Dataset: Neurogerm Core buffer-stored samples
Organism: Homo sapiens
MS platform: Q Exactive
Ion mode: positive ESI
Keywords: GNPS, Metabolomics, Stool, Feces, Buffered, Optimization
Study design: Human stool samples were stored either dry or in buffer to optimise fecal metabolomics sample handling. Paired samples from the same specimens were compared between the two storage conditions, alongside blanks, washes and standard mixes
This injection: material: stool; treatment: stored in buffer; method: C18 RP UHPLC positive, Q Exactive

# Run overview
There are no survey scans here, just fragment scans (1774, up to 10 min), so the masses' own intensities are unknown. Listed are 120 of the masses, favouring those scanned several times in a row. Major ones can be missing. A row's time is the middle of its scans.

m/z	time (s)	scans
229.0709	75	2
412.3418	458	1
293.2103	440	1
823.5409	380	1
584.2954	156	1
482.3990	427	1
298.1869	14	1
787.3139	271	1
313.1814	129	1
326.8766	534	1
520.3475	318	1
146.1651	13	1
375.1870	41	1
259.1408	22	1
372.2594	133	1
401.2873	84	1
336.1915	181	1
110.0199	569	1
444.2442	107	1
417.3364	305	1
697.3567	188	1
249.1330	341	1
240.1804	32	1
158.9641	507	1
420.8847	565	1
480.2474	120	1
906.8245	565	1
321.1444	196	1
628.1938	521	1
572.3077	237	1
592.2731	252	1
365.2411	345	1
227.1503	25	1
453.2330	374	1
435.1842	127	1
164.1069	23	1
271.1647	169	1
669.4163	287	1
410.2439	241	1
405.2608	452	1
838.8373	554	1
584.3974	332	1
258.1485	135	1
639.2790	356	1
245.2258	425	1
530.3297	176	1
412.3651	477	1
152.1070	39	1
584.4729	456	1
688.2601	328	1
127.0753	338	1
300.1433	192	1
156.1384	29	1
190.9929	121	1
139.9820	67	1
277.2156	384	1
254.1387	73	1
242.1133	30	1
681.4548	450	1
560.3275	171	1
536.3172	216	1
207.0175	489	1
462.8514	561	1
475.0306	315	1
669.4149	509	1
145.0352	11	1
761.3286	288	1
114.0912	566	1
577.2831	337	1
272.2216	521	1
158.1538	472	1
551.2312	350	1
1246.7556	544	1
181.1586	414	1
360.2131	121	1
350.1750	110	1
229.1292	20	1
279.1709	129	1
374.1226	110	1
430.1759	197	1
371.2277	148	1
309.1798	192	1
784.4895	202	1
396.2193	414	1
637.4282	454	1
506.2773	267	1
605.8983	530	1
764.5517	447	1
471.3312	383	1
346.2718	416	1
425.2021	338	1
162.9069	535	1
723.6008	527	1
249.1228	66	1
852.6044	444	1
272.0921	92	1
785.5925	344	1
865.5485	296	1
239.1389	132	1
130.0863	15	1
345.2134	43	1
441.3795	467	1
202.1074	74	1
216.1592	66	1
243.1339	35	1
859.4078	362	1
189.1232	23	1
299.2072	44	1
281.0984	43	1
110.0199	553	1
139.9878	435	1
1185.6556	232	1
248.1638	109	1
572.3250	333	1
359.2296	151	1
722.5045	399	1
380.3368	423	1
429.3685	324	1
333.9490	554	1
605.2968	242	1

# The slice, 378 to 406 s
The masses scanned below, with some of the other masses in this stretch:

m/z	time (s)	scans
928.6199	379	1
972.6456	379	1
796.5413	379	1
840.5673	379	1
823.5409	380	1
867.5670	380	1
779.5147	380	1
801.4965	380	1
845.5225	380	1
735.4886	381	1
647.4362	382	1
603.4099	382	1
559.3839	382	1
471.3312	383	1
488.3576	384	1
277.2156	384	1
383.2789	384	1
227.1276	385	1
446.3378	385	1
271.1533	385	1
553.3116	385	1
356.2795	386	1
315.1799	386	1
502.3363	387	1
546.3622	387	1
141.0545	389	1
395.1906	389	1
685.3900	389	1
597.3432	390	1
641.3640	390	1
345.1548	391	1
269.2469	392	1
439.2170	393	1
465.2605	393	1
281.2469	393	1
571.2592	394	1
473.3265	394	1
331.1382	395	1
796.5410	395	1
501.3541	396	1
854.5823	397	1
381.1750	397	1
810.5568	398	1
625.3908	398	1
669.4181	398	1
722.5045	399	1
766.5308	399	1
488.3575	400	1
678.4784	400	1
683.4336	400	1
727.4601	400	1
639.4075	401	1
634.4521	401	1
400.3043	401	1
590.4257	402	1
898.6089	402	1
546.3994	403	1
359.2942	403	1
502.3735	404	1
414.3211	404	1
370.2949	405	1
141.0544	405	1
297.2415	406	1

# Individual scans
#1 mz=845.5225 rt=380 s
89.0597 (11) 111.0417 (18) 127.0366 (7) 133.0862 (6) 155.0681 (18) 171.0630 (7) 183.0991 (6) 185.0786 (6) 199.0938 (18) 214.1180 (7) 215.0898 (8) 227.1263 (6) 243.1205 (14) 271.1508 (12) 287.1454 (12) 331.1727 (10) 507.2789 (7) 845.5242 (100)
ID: Ion C42H78NaO15+, likely [M+Na]+ of C42H78O15; structure open. Estimated probability 0.95.
Annotated peaks:
m/z 89.0597 C4H9O2+
m/z 111.0417 C4H8NaO2+
m/z 127.0366 C4H8NaO3+
m/z 133.0862 C6H13O3+
m/z 155.0681 C6H12NaO3+
m/z 171.0630 C6H12NaO4+
m/z 183.0991 C8H16NaO3+
m/z 185.0786 C7H14NaO4+
m/z 199.0938 C8H16NaO4+
m/z 215.0898 C8H16NaO5+
m/z 227.1263 C10H20NaO4+
m/z 243.1205 C10H20NaO5+
m/z 271.1508 C12H24NaO5+
m/z 287.1454 C12H24NaO6+
m/z 331.1727 C14H28NaO7+
m/z 845.5242 precursor
Ranked candidates for C42H78O15 [M+Na]+:
Triton X-100.14, CC(C)(C)CC(C)(C)c1ccc(OCCOCCOCCOCCOCCOCCOCCOCCOCCOCCOCCOCCOCCOCCO)cc1: 0.41
CCCCCCCCc1ccc(OCCOCCOCCOCCOCCOCCOCCOCCOCCOCCOCCOCCOCCOCCO)cc1: 0.16
none of these: 0.43

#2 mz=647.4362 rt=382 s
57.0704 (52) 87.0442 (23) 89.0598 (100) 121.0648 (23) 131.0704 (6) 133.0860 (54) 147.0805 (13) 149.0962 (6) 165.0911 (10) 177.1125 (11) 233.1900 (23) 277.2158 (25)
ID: The ion is C34H63O11+. Estimated probability 0.93.
Annotated peaks:
m/z 57.0704 C4H9+
m/z 87.0442 C4H7O2+
m/z 89.0598 C4H9O2+
m/z 121.0648 C8H9O+
m/z 131.0704 C6H11O3+
m/z 133.0860 C6H13O3+
m/z 147.0805 C10H11O+
m/z 149.0962 C10H13O+
m/z 165.0911 C10H13O2+
m/z 177.1125 C8H17O4+
m/z 233.1900 C16H25O+
m/z 277.2158 C18H29O2+

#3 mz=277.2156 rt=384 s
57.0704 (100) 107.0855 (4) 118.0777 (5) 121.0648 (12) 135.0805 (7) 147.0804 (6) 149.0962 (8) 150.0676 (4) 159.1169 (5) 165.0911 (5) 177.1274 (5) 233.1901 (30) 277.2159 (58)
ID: The ion is C18H29O2+. Possibly formed in the source. Estimated probability 1.00.
Annotated peaks:
m/z 57.0704 C4H9+
m/z 107.0855 C8H11+
m/z 121.0648 C8H9O+
m/z 135.0805 C9H11O+
m/z 147.0804 C10H11O+
m/z 149.0962 C10H13O+
m/z 159.1169 C12H15+
m/z 165.0911 C10H13O2+
m/z 177.1274 C12H17O+
m/z 233.1901 C16H25O+
m/z 277.2159 precursor

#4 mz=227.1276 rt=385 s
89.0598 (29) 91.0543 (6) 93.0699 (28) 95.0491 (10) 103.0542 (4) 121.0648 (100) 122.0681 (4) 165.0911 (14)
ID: The ion is C12H19O4+. Estimated probability 1.00. Likely class: Phenol ethers.
Annotated peaks:
m/z 89.0598 C4H9O2+
m/z 91.0543 C7H7+
m/z 93.0699 C7H9+
m/z 95.0491 C6H7O+
m/z 103.0542 C8H7+
m/z 121.0648 C8H9O+
m/z 165.0911 C10H13O2+

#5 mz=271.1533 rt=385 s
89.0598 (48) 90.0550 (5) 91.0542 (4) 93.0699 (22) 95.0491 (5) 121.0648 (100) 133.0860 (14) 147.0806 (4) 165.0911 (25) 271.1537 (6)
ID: The ion is C14H23O5+. Estimated probability 1.00. Likely class: Phenol ethers. Possibly formed in the source.
Annotated peaks:
m/z 89.0598 C4H9O2+
m/z 91.0542 C7H7+
m/z 93.0699 C7H9+
m/z 95.0491 C6H7O+
m/z 121.0648 C8H9O+
m/z 133.0860 C6H13O3+
m/z 147.0806 C10H11O+
m/z 165.0911 C10H13O2+
m/z 271.1537 precursor

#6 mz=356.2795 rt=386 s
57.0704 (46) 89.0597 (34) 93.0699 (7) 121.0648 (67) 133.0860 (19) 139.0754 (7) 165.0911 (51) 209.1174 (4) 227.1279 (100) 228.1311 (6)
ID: The ion is C20H38NO4+. Estimated probability 1.00. Likely class: Benzene and substituted derivatives.
Annotated peaks:
m/z 57.0704 C4H9+
m/z 93.0699 C7H9+
m/z 121.0648 C8H9O+
m/z 139.0754 C8H11O2+
m/z 165.0911 C10H13O2+
m/z 227.1279 C12H19O4+

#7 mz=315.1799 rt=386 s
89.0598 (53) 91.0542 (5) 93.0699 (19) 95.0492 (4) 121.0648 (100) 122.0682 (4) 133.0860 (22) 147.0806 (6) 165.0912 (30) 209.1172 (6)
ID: The ion is C16H27O6+. Possibly formed in the source. Estimated probability 1.00.
Annotated peaks:
m/z 89.0598 C4H9O2+
m/z 91.0542 C7H7+
m/z 93.0699 C7H9+
m/z 95.0492 C6H7O+
m/z 121.0648 C8H9O+
m/z 133.0860 C6H13O3+
m/z 147.0806 C10H11O+
m/z 165.0912 C10H13O2+
m/z 209.1172 C12H17O3+

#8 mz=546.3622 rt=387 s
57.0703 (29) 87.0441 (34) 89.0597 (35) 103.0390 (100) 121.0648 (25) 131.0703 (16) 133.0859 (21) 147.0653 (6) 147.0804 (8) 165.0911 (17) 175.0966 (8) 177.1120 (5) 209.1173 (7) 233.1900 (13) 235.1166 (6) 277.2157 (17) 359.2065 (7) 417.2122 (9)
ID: Ion C28H52NO9+, likely [M+NH4]+ of C28H48O9; structure open. Estimated probability 0.97.
Annotated peaks:
m/z 57.0703 C4H9+
m/z 87.0441 C4H7O2+
m/z 89.0597 C4H9O2+
m/z 103.0390 C4H7O3+
m/z 121.0648 C8H9O+
m/z 131.0703 C6H11O3+
m/z 133.0859 C6H13O3+
m/z 147.0653 C6H11O4+
m/z 147.0804 C10H11O+
m/z 165.0911 C10H13O2+
m/z 175.0966 C8H15O4+
m/z 177.1120 C8H17O4+
m/z 209.1173 C12H17O3+
m/z 233.1900 C16H25O+
m/z 235.1166 C10H19O6+
m/z 277.2157 C18H29O2+
m/z 359.2065 C18H31O7+
m/z 417.2122 C20H33O9+
Ranked candidates for C28H48O9 [M+NH4]+:
CC(C)(C)CC(C)(C)c1ccc(OCCOCCOCCOCCOCCOCCOCC(=O)O)cc1 (in silico): 0.22
CCCCCCCCc1ccc(OCCOCCOCCOCCOCCOCCOCC(=O)O)cc1: 0.06
none of these: 0.72

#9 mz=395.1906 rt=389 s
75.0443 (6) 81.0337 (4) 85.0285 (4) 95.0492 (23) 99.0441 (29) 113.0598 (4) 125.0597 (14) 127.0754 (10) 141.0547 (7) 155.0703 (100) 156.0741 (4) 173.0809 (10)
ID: Ion C17H31O10+, likely [M+H]+ of C17H30O10; structure open. Estimated probability 0.80.
Annotated peaks:
m/z 75.0443 C3H7O2+
m/z 81.0337 C5H5O+
m/z 85.0285 C4H5O2+
m/z 95.0492 C6H7O+
m/z 99.0441 C5H7O2+
m/z 113.0598 C6H9O2+
m/z 125.0597 C7H9O2+
m/z 127.0754 C7H11O2+
m/z 141.0547 C7H9O3+
m/z 155.0703 C8H11O3+
m/z 173.0809 C8H13O4+
Ranked candidates for C17H30O10 [M+H]+:
COCC1OC(OC2C3COC(O3)C(OC)C2OC)C(OC)C(OC)C1O (in silico): 0.10
COCC1OC(OC2C3COC(O3)C(O)C2OC)C(OC)C(OC)C1OC (in silico): 0.03
COCC1OC(OC2C=C(OC)C(O)OC2CO)C(OC)C(OC)C1OC: 0.03
COCC1OC(OC2C3COC(O3)C(OC)C2OC)C(O)C(OC)C1OC (in silico): 0.03
none of these: 0.81

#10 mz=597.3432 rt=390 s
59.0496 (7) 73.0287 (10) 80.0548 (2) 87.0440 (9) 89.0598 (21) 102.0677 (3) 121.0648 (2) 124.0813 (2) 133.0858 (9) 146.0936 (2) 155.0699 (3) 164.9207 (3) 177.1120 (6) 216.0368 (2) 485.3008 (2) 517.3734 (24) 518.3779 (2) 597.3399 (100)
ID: Fragments with one fitting formula: 133.0858 C6H13O3+, 121.0648 C8H9O+, 89.0598 C4H9O2+, 87.0440 C4H7O2+, 73.0287 C3H5O2+, 59.0496 C3H7O+. Possible markers: 133.0858 (polyethylene glycol unit), 89.0598 (polyethylene glycol unit).

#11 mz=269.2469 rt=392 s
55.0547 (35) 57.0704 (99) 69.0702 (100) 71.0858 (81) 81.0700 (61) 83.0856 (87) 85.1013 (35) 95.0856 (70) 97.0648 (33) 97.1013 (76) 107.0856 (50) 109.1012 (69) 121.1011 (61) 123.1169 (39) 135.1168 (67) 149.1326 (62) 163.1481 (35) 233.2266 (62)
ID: The ion is C17H33O2+. Estimated probability 1.00. Likely class: Fatty Acyls.
Annotated peaks:
m/z 55.0547 C4H7+
m/z 57.0704 C4H9+
m/z 69.0702 C5H9+
m/z 71.0858 C5H11+
m/z 81.0700 C6H9+
m/z 83.0856 C6H11+
m/z 85.1013 C6H13+
m/z 95.0856 C7H11+
m/z 97.0648 C6H9O+
m/z 97.1013 C7H13+
m/z 107.0856 C8H11+
m/z 109.1012 C8H13+
m/z 121.1011 C9H13+
m/z 123.1169 C9H15+
m/z 135.1168 C10H15+
m/z 233.2266 C17H29+
Ranked candidates for C17H34O3 [M+H-H2O]+:
methyl 7-hydroxyhexadecanoate, CCCCCCCCCC(O)CCCCCC(=O)OC: 0.07
methyl 10-hydroxyhexadecanoate, CCCCCCC(O)CCCCCCCCC(=O)OC: 0.07
methyl 8-hydroxyhexadecanoate, CCCCCCCCC(O)CCCCCCC(=O)OC: 0.06
methyl 6-hydroxyhexadecanoate, CCCCCCCCCCC(O)CCCCC(=O)OC: 0.05
methyl 9-hydroxyhexadecanoate, CCCCCCCC(O)CCCCCCCC(=O)OC: 0.03
none of these: 0.72

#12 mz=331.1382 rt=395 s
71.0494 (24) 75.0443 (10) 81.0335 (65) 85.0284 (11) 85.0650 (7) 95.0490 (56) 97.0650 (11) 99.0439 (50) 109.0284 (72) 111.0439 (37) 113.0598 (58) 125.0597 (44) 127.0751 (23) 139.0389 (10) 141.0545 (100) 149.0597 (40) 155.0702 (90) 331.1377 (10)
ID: Ion formula probably C15H23O8+. Estimated probability 0.59.
Annotated peaks:
m/z 71.0494 C4H7O+
m/z 75.0443 C3H7O2+
m/z 81.0335 C5H5O+
m/z 85.0284 C4H5O2+
m/z 85.0650 C5H9O+
m/z 95.0490 C6H7O+
m/z 97.0650 C6H9O+
m/z 99.0439 C5H7O2+
m/z 109.0284 C6H5O2+
m/z 111.0439 C6H7O2+
m/z 113.0598 C6H9O2+
m/z 125.0597 C7H9O2+
m/z 127.0751 C7H11O2+
m/z 139.0389 C7H7O3+
m/z 141.0545 C7H9O3+
m/z 149.0597 C9H9O2+
m/z 155.0702 C8H11O3+
m/z 331.1377 precursor

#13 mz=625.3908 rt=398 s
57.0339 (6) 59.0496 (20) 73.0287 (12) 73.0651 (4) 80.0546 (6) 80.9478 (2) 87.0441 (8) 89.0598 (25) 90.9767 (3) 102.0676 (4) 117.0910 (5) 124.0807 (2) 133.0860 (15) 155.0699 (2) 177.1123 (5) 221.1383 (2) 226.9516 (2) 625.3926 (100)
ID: Ion C32H58NaO10+, likely [M+Na]+ of C32H58O10; structure open. This ion alone may not settle the call. Estimated probability 0.93.
Annotated peaks:
m/z 57.0339 C3H5O+
m/z 59.0496 C3H7O+
m/z 73.0287 C3H5O2+
m/z 73.0651 C4H9O+
m/z 87.0441 C4H7O2+
m/z 89.0598 C4H9O2+
m/z 117.0910 C6H13O2+
m/z 133.0860 C6H13O3+
m/z 155.0699 C8H11O3+
m/z 177.1123 C8H17O4+
m/z 221.1383 C10H21O5+
m/z 625.3926 precursor

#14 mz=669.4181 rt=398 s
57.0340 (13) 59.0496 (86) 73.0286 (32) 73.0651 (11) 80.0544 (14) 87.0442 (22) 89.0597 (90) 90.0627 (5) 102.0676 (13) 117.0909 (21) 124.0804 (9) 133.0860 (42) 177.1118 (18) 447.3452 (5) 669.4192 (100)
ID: Ion C34H62NaO11+, likely [M+Na]+ of C34H62O11; structure open. This ion alone may not settle the call. Estimated probability 0.93.
Annotated peaks:
m/z 57.0340 C3H5O+
m/z 59.0496 C3H7O+
m/z 73.0286 C3H5O2+
m/z 73.0651 C4H9O+
m/z 87.0442 C4H7O2+
m/z 89.0597 C4H9O2+
m/z 117.0909 C6H13O2+
m/z 133.0860 C6H13O3+
m/z 177.1118 C8H17O4+
m/z 669.4192 precursor

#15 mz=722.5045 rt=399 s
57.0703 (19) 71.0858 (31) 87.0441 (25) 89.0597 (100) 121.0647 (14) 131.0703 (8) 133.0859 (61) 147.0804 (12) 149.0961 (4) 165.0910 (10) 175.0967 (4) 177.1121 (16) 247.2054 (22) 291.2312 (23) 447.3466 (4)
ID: [M+NH4]+ of C37H68O12; a weak lead is CCCCCCCCCc1ccc(OCCOCCOCCOCCOCCOCCOCCOCCOCCOCCOCCO)cc1 or something close to it. Estimated probability 0.52. Likely class: Phenol ethers.
Annotated peaks:
m/z 57.0703 C4H9+
m/z 71.0858 C5H11+
m/z 87.0441 C4H7O2+
m/z 89.0597 C4H9O2+
m/z 121.0647 C8H9O+
m/z 131.0703 C6H11O3+
m/z 133.0859 C6H13O3+
m/z 147.0804 C10H11O+
m/z 149.0961 C10H13O+
m/z 165.0910 C10H13O2+
m/z 175.0967 C8H15O4+
m/z 177.1121 C8H17O4+
m/z 247.2054 C17H27O+
m/z 291.2312 C19H31O2+
Ranked candidates for C37H68O12 [M+NH4]+:
CCCCCCCCCc1ccc(OCCOCCOCCOCCOCCOCCOCCOCCOCCOCCOCCO)cc1: 0.37
CCCCCCC(C)(C)c1ccc(OCCOCCOCCOCCOCCOCCOCCOCCOCCOCCOCCO)cc1: 0.11
CCC(C)CCC(CC)c1ccc(OCCOCCOCCOCCOCCOCCOCCOCCOCCOCCOCCO)cc1: 0.06
none of these: 0.46

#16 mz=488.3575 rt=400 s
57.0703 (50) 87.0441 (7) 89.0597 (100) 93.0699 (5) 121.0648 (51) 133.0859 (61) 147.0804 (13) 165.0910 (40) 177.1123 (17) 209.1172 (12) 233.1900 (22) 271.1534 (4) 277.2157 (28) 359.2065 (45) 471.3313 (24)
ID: [M+NH4]+ of C26H46O7, probably CC(C)(C)CC(C)(C)c1ccc(OCCOCCOCCOCCOCCOCCO)cc1. Estimated probability 0.78.
Annotated peaks:
m/z 57.0703 C4H9+ (piece *C(C)(C)C)
m/z 87.0441 C4H7O2+
m/z 93.0699 C7H9+
m/z 121.0648 C8H9O+
m/z 147.0804 C10H11O+
m/z 165.0910 C10H13O2+
m/z 209.1172 C12H17O3+
m/z 233.1900 C16H25O+ (piece *CCOc1ccc(C(C)(C)CC(C)(C)C)cc1)
m/z 271.1534 C14H23O5+
m/z 359.2065 C18H31O7+ (piece *c1ccc(OCCOCCOCCOCCOCCOCCO)cc1)
m/z 471.3313 C26H47O7+
Ranked candidates for C26H46O7 [M+NH4]+:
CC(C)(C)CC(C)(C)c1ccc(OCCOCCOCCOCCOCCOCCO)cc1: 0.78
none of these: 0.22

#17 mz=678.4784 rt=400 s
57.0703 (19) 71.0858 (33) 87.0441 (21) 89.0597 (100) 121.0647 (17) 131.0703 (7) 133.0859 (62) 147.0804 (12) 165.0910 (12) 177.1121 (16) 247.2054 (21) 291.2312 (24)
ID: [M+NH4]+ of C35H64O11; a weak lead is CCCCCCCCCc1ccc(OCCOCCOCCOCCOCCOCCOCCOCCOCCOCCO)cc1 or something close to it. Estimated probability 0.52.
Annotated peaks:
m/z 57.0703 C4H9+
m/z 71.0858 C5H11+
m/z 87.0441 C4H7O2+
m/z 89.0597 C4H9O2+
m/z 121.0647 C8H9O+
m/z 131.0703 C6H11O3+
m/z 133.0859 C6H13O3+
m/z 147.0804 C10H11O+
m/z 165.0910 C10H13O2+
m/z 177.1121 C8H17O4+
m/z 247.2054 C17H27O+
m/z 291.2312 C19H31O2+
Ranked candidates for C35H64O11 [M+NH4]+:
CCCCCCCCCc1ccc(OCCOCCOCCOCCOCCOCCOCCOCCOCCOCCO)cc1: 0.18
CCCCCCC(C)(C)c1ccc(OCCOCCOCCOCCOCCOCCOCCOCCOCCOCCO)cc1: 0.14
CC(C)CC(C)CC(C)c1ccc(OCCOCCOCCOCCOCCOCCOCCOCCOCCOCCO)cc1: 0.06
none of these: 0.62

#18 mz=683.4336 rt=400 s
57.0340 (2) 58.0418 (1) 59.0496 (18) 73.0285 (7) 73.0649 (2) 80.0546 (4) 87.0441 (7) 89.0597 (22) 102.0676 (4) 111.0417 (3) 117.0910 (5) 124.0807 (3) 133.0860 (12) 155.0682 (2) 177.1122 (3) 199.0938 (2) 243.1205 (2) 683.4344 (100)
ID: Elutes with scan 17, and together they fit one molecule, C35H64O11, as [M+NH4]+ there and [M+Na]+ here. [M+Na]+ of C35H64O11; a weak lead is CCCCCCCCCc1ccc(OCCOCCOCCOCCOCCOCCOCCOCCOCCOCCO)cc1 or something close to it. This ion alone may not settle the call. Estimated probability 0.51.
Annotated peaks:
m/z 57.0340 C3H5O+
m/z 59.0496 C3H7O+
m/z 73.0285 C3H5O2+
m/z 73.0649 C4H9O+
m/z 87.0441 C4H7O2+
m/z 89.0597 C4H9O2+
m/z 111.0417 C4H8NaO2+
m/z 117.0910 C6H13O2+
m/z 133.0860 C6H13O3+
m/z 155.0682 C6H12NaO3+
m/z 177.1122 C8H17O4+
m/z 199.0938 C8H16NaO4+
m/z 243.1205 C10H20NaO5+
m/z 683.4344 precursor

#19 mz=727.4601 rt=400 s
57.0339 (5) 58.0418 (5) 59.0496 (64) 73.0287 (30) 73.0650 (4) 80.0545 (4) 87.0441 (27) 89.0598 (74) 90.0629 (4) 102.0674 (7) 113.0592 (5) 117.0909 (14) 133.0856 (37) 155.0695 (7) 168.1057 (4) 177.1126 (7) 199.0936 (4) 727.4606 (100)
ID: Appears at about the same time as scan 15, and together they fit one molecule, C37H68O12, as [M+NH4]+ there and [M+Na]+ here. [M+Na]+ of C37H68O12; a weak lead is CCCCCCCCCc1ccc(OCCOCCOCCOCCOCCOCCOCCOCCOCCOCCOCCO)cc1 or something close to it. Estimated probability 0.52. Likely class: Phenol ethers. This ion alone may not settle the call.
Annotated peaks:
m/z 57.0339 C3H5O+
m/z 59.0496 C3H7O+
m/z 73.0287 C3H5O2+
m/z 73.0650 C4H9O+
m/z 87.0441 C4H7O2+
m/z 89.0598 C4H9O2+
m/z 113.0592 C6H9O2+
m/z 117.0909 C6H13O2+
m/z 133.0856 C6H13O3+
m/z 155.0695 C8H11O3+
m/z 177.1126 C8H17O4+
m/z 199.0936 C8H16NaO4+
m/z 727.4606 precursor

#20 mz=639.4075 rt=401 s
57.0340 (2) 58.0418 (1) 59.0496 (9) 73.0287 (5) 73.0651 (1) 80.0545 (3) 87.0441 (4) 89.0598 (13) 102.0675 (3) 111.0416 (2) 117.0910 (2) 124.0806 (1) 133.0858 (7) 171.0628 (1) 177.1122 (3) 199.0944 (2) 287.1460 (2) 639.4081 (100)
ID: Tentatively Nonoxynol-9, CCCCCCCCCc1ccc(OCCOCCOCCOCCOCCOCCOCCOCCOCCO)cc1 (C33H60O10, [M+Na]+). Estimated probability 0.56.
Annotated peaks:
m/z 57.0340 C3H5O+
m/z 59.0496 C3H7O+
m/z 73.0287 C3H5O2+
m/z 73.0651 C4H9O+
m/z 87.0441 C4H7O2+
m/z 89.0598 C4H9O2+
m/z 111.0416 C4H8NaO2+
m/z 117.0910 C6H13O2+
m/z 133.0858 C6H13O3+
m/z 171.0628 C6H12NaO4+
m/z 177.1122 C8H17O4+
m/z 199.0944 C8H16NaO4+
m/z 287.1460 C12H24NaO6+
m/z 639.4081 precursor
Ranked candidates for C33H60O10 [M+Na]+:
Nonoxynol-9, CCCCCCCCCc1ccc(OCCOCCOCCOCCOCCOCCOCCOCCOCCO)cc1: 0.56
none of these: 0.44

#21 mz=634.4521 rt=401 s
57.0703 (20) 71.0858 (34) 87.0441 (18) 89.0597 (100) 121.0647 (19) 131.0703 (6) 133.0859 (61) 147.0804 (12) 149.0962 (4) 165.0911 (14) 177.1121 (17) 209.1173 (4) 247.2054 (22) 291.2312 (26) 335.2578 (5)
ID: Appears at about the same time as scan 20, and the two masses fit one molecule, C33H60O10, as [M+Na]+ there and [M+NH4]+ here. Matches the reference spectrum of Nonoxynol-9. Formula C33H60O10, ion [M+NH4]+, structure CCCCCCCCCc1ccc(OCCOCCOCCOCCOCCOCCOCCOCCOCCO)cc1.
Annotated peaks:
m/z 57.0703 C4H9+ (piece *CCCC)
m/z 71.0858 C5H11+ (piece *CCCCC)
m/z 87.0441 C4H7O2+
m/z 89.0597 C4H9O2+ (piece *CCOCCO)
m/z 121.0647 C8H9O+
m/z 131.0703 C6H11O3+
m/z 133.0859 C6H13O3+ (piece *CCOCCOCCO)
m/z 147.0804 C10H11O+
m/z 149.0962 C10H13O+
m/z 165.0911 C10H13O2+
m/z 177.1121 C8H17O4+ (piece *CCOCCOCCOCCO)
m/z 209.1173 C12H17O3+
m/z 247.2054 C17H27O+ (piece *CCOc1ccc(CCCCCCCCC)cc1)
m/z 291.2312 C19H31O2+ (piece *CCOCCOc1ccc(CCCCCCCCC)cc1)
m/z 335.2578 C21H35O3+ (piece *CCOCCOCCOc1ccc(CCCCCCCCC)cc1)

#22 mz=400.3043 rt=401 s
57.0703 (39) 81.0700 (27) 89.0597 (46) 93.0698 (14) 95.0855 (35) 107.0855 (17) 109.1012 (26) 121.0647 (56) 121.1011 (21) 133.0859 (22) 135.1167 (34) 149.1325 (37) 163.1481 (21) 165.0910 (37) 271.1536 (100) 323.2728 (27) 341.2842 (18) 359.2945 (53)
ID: Tentatively Triton X-45(n=4), CC(C)(C)CC(C)(C)c1ccc(OCCOCCOCCOCCO)cc1 (C22H38O5, [M+NH4]+). A better scan would help confirm this. Estimated probability 0.58.
Annotated peaks:
m/z 57.0703 C4H9+
m/z 81.0700 C6H9+
m/z 93.0698 C7H9+
m/z 95.0855 C7H11+
m/z 107.0855 C8H11+
m/z 109.1012 C8H13+
m/z 121.0647 C8H9O+
m/z 121.1011 C9H13+
m/z 135.1167 C10H15+
m/z 149.1325 C11H17+
m/z 163.1481 C12H19+
m/z 165.0910 C10H13O2+
m/z 271.1536 C14H23O5+
Ranked candidates for C22H38O5 [M+NH4]+:
Triton X-45(n=4), CC(C)(C)CC(C)(C)c1ccc(OCCOCCOCCOCCO)cc1: 0.58
none of these: 0.42

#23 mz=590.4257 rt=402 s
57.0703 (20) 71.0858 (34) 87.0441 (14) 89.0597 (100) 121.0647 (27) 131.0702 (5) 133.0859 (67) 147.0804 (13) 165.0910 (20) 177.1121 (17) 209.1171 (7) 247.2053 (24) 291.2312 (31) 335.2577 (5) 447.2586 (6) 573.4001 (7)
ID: [M+NH4]+ of C31H56O9; a weak lead is CCCCCCCCCc1ccc(OCCOCCOCCOCCOCCOCCOCCOCCO)cc1 or something close to it. Estimated probability 0.52. Likely class: Phenol ethers.
Annotated peaks:
m/z 57.0703 C4H9+
m/z 71.0858 C5H11+
m/z 87.0441 C4H7O2+
m/z 121.0647 C8H9O+
m/z 131.0702 C6H11O3+
m/z 147.0804 C10H11O+
m/z 165.0910 C10H13O2+
m/z 209.1171 C12H17O3+
m/z 247.2053 C17H27O+
m/z 291.2312 C19H31O2+
m/z 447.2586 C22H39O9+
m/z 573.4001 C31H57O9+
Ranked candidates for C31H56O9 [M+NH4]+:
CCCCCCCCCc1ccc(OCCOCCOCCOCCOCCOCCOCCOCCO)cc1: 0.30
CCCCCCC(C)(C)c1ccc(OCCOCCOCCOCCOCCOCCOCCOCCO)cc1: 0.20
none of these: 0.50

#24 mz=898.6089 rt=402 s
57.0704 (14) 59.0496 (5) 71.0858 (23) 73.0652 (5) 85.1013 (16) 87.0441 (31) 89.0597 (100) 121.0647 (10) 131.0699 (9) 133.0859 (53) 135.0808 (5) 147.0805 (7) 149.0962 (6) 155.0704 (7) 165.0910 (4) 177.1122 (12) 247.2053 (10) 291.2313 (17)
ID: [M+NH4]+ of C45H84O16; a weak lead is CCCCCCCCCc1ccc(OCCOCCOCCOCCOCCOCCOCCOCCOCCOCCOCCOCCOCCOCCOCCO)cc1 or something close to it. Estimated probability 0.52. Likely class: Phenol ethers.
Annotated peaks:
m/z 57.0704 C4H9+
m/z 59.0496 C3H7O+
m/z 71.0858 C5H11+
m/z 73.0652 C4H9O+
m/z 85.1013 C6H13+
m/z 87.0441 C4H7O2+
m/z 89.0597 C4H9O2+
m/z 121.0647 C8H9O+
m/z 131.0699 C6H11O3+
m/z 133.0859 C6H13O3+
m/z 135.0808 C9H11O+
m/z 147.0805 C10H11O+
m/z 149.0962 C10H13O+
m/z 155.0704 C8H11O3+
m/z 165.0910 C10H13O2+
m/z 177.1122 C8H17O4+
m/z 247.2053 C17H27O+
m/z 291.2313 C19H31O2+
Ranked candidates for C45H84O16 [M+NH4]+:
CCCCCCCCCc1ccc(OCCOCCOCCOCCOCCOCCOCCOCCOCCOCCOCCOCCOCCOCCOCCO)cc1: 0.38
CCCCCCCCCc1ccccc1OCCOCCOCCOCCOCCOCCOCCOCCOCCOCCOCCOCCOCCOCCOCCO: 0.06
CCC(C)CCC(CC)c1ccc(OCCOCCOCCOCCOCCOCCOCCOCCOCCOCCOCCOCCOCCOCCOCCO)cc1: 0.04
CCCCCCC(C)(C)c1ccc(OCCOCCOCCOCCOCCOCCOCCOCCOCCOCCOCCOCCOCCOCCOCCO)cc1: 0.04
CCCCCC(C)(CC)c1ccc(OCCOCCOCCOCCOCCOCCOCCOCCOCCOCCOCCOCCOCCOCCOCCO)cc1: 0.03
none of these: 0.45

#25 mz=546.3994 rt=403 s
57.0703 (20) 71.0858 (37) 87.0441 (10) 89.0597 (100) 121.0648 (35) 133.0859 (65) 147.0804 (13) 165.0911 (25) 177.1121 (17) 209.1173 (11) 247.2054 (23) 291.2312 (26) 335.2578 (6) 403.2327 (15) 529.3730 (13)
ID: [M+NH4]+ of C29H52O8; a weak lead is CCCCCCCCCc1ccc(OCCOCCOCCOCCOCCOCCOCCO)cc1 or something close to it. Estimated probability 0.52. Likely class: Benzene and substituted derivatives.
Annotated peaks:
m/z 57.0703 C4H9+
m/z 71.0858 C5H11+
m/z 87.0441 C4H7O2+
m/z 121.0648 C8H9O+
m/z 147.0804 C10H11O+
m/z 165.0911 C10H13O2+
m/z 209.1173 C12H17O3+
m/z 247.2054 C17H27O+
m/z 291.2312 C19H31O2+
m/z 403.2327 C20H35O8+
m/z 529.3730 C29H53O8+
Ranked candidates for C29H52O8 [M+NH4]+:
CCCCCCCCCc1ccc(OCCOCCOCCOCCOCCOCCOCCO)cc1: 0.22
CCCCCCC(C)(C)c1ccc(OCCOCCOCCOCCOCCOCCOCCO)cc1: 0.18
none of these: 0.60

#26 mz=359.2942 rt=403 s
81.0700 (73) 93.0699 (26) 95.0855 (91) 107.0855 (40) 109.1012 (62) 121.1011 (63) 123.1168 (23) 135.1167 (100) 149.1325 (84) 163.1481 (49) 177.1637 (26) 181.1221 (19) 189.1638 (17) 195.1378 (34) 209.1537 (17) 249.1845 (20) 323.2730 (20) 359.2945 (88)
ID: The ion is C24H39O2+. Estimated probability 1.00. Likely class: Steroids and steroid derivatives.
Annotated peaks:
m/z 81.0700 C6H9+
m/z 93.0699 C7H9+
m/z 95.0855 C7H11+
m/z 107.0855 C8H11+
m/z 109.1012 C8H13+
m/z 121.1011 C9H13+
m/z 123.1168 C9H15+
m/z 135.1167 C10H15+
m/z 149.1325 C11H17+
m/z 163.1481 C12H19+
m/z 177.1637 C13H21+
m/z 181.1221 C11H17O2+
m/z 189.1638 C14H21+
m/z 195.1378 C12H19O2+
m/z 209.1537 C13H21O2+
m/z 249.1845 C16H25O2+
m/z 323.2730 C24H35+
m/z 359.2945 precursor

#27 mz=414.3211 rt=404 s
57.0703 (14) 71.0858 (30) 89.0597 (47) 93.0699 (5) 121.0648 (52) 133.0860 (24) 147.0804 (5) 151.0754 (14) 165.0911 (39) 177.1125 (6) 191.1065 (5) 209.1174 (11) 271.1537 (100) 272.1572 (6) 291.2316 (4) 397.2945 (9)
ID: The ion is C23H44NO5+. Estimated probability 1.00.
Annotated peaks:
m/z 57.0703 C4H9+
m/z 71.0858 C5H11+
m/z 93.0699 C7H9+
m/z 121.0648 C8H9O+
m/z 147.0804 C10H11O+
m/z 151.0754 C9H11O2+
m/z 165.0911 C10H13O2+
m/z 191.1065 C12H15O2+
m/z 209.1174 C12H17O3+
m/z 271.1537 C14H23O5+
m/z 397.2945 C23H41O5+

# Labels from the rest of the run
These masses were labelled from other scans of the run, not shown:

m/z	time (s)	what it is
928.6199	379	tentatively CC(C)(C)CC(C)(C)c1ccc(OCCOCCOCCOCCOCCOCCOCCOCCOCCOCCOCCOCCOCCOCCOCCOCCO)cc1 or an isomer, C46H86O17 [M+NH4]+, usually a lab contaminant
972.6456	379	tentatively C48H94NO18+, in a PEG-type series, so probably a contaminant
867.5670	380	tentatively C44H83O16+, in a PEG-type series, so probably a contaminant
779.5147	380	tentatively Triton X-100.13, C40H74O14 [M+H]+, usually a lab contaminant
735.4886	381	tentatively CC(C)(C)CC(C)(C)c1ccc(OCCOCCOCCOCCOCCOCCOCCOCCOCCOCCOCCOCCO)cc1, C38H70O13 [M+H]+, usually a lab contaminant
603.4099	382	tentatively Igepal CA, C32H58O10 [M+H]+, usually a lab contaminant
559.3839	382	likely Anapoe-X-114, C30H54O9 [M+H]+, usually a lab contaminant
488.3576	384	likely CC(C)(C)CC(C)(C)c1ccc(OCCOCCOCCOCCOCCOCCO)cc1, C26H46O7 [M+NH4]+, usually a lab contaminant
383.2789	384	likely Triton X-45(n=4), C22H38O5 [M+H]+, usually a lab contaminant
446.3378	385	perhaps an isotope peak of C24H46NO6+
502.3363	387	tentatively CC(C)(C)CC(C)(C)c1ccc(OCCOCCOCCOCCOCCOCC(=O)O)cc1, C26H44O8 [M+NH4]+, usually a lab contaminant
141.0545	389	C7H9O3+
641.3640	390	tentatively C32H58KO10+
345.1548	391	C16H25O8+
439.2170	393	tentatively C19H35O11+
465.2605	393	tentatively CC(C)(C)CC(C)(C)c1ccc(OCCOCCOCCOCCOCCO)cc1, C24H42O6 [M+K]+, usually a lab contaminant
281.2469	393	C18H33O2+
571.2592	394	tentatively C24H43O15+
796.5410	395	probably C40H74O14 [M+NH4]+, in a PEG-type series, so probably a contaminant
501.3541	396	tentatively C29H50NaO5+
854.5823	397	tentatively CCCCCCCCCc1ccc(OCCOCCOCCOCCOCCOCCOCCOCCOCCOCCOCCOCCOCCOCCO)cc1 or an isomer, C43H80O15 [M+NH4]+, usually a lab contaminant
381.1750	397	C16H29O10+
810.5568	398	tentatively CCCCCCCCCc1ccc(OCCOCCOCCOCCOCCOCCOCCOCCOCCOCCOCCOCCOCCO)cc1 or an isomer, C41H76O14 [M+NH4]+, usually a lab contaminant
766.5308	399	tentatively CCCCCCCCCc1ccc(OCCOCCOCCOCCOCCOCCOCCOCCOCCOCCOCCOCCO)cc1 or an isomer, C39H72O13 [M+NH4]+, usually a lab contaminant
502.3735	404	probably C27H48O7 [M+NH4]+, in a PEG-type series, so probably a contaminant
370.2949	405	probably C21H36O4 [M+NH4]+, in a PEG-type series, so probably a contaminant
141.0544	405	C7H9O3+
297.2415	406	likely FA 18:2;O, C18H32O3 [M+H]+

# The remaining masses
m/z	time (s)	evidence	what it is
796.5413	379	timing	probably [M+NH4]+ of the molecule that gives 779.5147 (tentatively Triton X-100.13), usually a lab contaminant
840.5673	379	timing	probably [M+NH4]+ of the molecule that gives 845.5225 (C42H78O15)
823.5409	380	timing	probably [M+H]+ of the molecule that gives 845.5225 (C42H78O15)
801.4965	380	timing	probably [M+Na]+ of the molecule that gives 779.5147 (tentatively Triton X-100.13), usually a lab contaminant
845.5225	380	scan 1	probably C42H78O15 [M+Na]+
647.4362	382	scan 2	C34H63O11+, in a PEG-type series, so probably a contaminant
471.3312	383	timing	probably [M+H]+ of the molecule that gives 488.3576 (C26H46O7), usually a lab contaminant
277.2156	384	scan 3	C18H29O2+
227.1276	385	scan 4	C12H19O4+
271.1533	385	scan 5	C14H23O5+
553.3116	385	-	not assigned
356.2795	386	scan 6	C20H38NO4+
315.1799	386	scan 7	C16H27O6+
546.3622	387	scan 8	probably C28H48O9 [M+NH4]+
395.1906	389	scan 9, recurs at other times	probably C17H30O10 [M+H]+ (perhaps background, or a peak's tail)
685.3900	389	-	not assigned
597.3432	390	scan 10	not assigned
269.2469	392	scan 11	C17H33O2+
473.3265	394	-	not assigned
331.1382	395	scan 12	tentatively C15H23O8+
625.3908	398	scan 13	probably C32H58O10 [M+Na]+
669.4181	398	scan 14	probably C34H62O11 [M+Na]+
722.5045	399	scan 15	tentatively CCCCCCCCCc1ccc(OCCOCCOCCOCCOCCOCCOCCOCCOCCOCCOCCO)cc1 or an isomer, C37H68O12 [M+NH4]+, usually a lab contaminant
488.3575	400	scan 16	likely CC(C)(C)CC(C)(C)c1ccc(OCCOCCOCCOCCOCCOCCO)cc1, C26H46O7 [M+NH4]+, usually a lab contaminant
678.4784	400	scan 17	tentatively CCCCCCCCCc1ccc(OCCOCCOCCOCCOCCOCCOCCOCCOCCOCCO)cc1 or an isomer, C35H64O11 [M+NH4]+, usually a lab contaminant
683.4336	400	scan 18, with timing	probably [M+Na]+ of the molecule that gives 678.4784 (C35H64O11), usually a lab contaminant
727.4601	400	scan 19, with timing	probably [M+Na]+ of the molecule that gives 722.5045 (C37H68O12), usually a lab contaminant
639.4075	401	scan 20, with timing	probably [M+Na]+ of the molecule that gives 634.4521 (putatively Nonoxynol-9), usually a lab contaminant
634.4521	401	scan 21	putatively Nonoxynol-9, C33H60O10 [M+NH4]+, usually a lab contaminant
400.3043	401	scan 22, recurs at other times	tentatively Triton X-45(n=4), C22H38O5 [M+NH4]+, usually a lab contaminant (perhaps background, or a peak's tail)
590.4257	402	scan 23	tentatively CCCCCCCCCc1ccc(OCCOCCOCCOCCOCCOCCOCCOCCO)cc1 or an isomer, C31H56O9 [M+NH4]+, usually a lab contaminant
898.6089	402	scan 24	tentatively CCCCCCCCCc1ccc(OCCOCCOCCOCCOCCOCCOCCOCCOCCOCCOCCOCCOCCOCCOCCO)cc1 or an isomer, C45H84O16 [M+NH4]+, usually a lab contaminant
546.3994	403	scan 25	tentatively CCCCCCCCCc1ccc(OCCOCCOCCOCCOCCOCCOCCO)cc1 or an isomer, C29H52O8 [M+NH4]+, usually a lab contaminant
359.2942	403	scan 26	C24H39O2+
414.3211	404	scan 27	C23H44NO5+, in a PEG-type series, so probably a contaminant

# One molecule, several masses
- At 380 s, 3 masses probably come from one molecule, tentatively Triton X-100.13 (C40H74O14), usually a lab contaminant: 779.5147 [M+H]+, 801.4965 [M+Na]+ and 796.5413 [M+NH4]+.
- At 380 s, 3 masses probably come from one molecule, C42H78O15: 845.5225 [M+Na]+, 823.5409 [M+H]+ and 840.5673 [M+NH4]+.
- At 384 s, 2 masses probably come from one molecule, likely CC(C)(C)CC(C)(C)c1ccc(OCCOCCOCCOCCOCCOCCO)cc1 (C26H46O7), usually a lab contaminant: 488.3576 [M+NH4]+ and 471.3312 [M+H]+.
- At 399 s, 2 masses probably come from one molecule, tentatively CCCCCCCCCc1ccc(OCCOCCOCCOCCOCCOCCOCCOCCOCCOCCOCCO)cc1 or an isomer (C37H68O12), usually a lab contaminant: 722.5045 [M+NH4]+ and 727.4601 [M+Na]+.
- At 400 s, 2 masses probably come from one molecule, tentatively CCCCCCCCCc1ccc(OCCOCCOCCOCCOCCOCCOCCOCCOCCOCCO)cc1 or an isomer (C35H64O11), usually a lab contaminant: 678.4784 [M+NH4]+ and 683.4336 [M+Na]+.
- At 401 s, 2 masses probably come from one molecule, putatively Nonoxynol-9 (C33H60O10), usually a lab contaminant: 634.4521 [M+NH4]+ and 639.4075 [M+Na]+.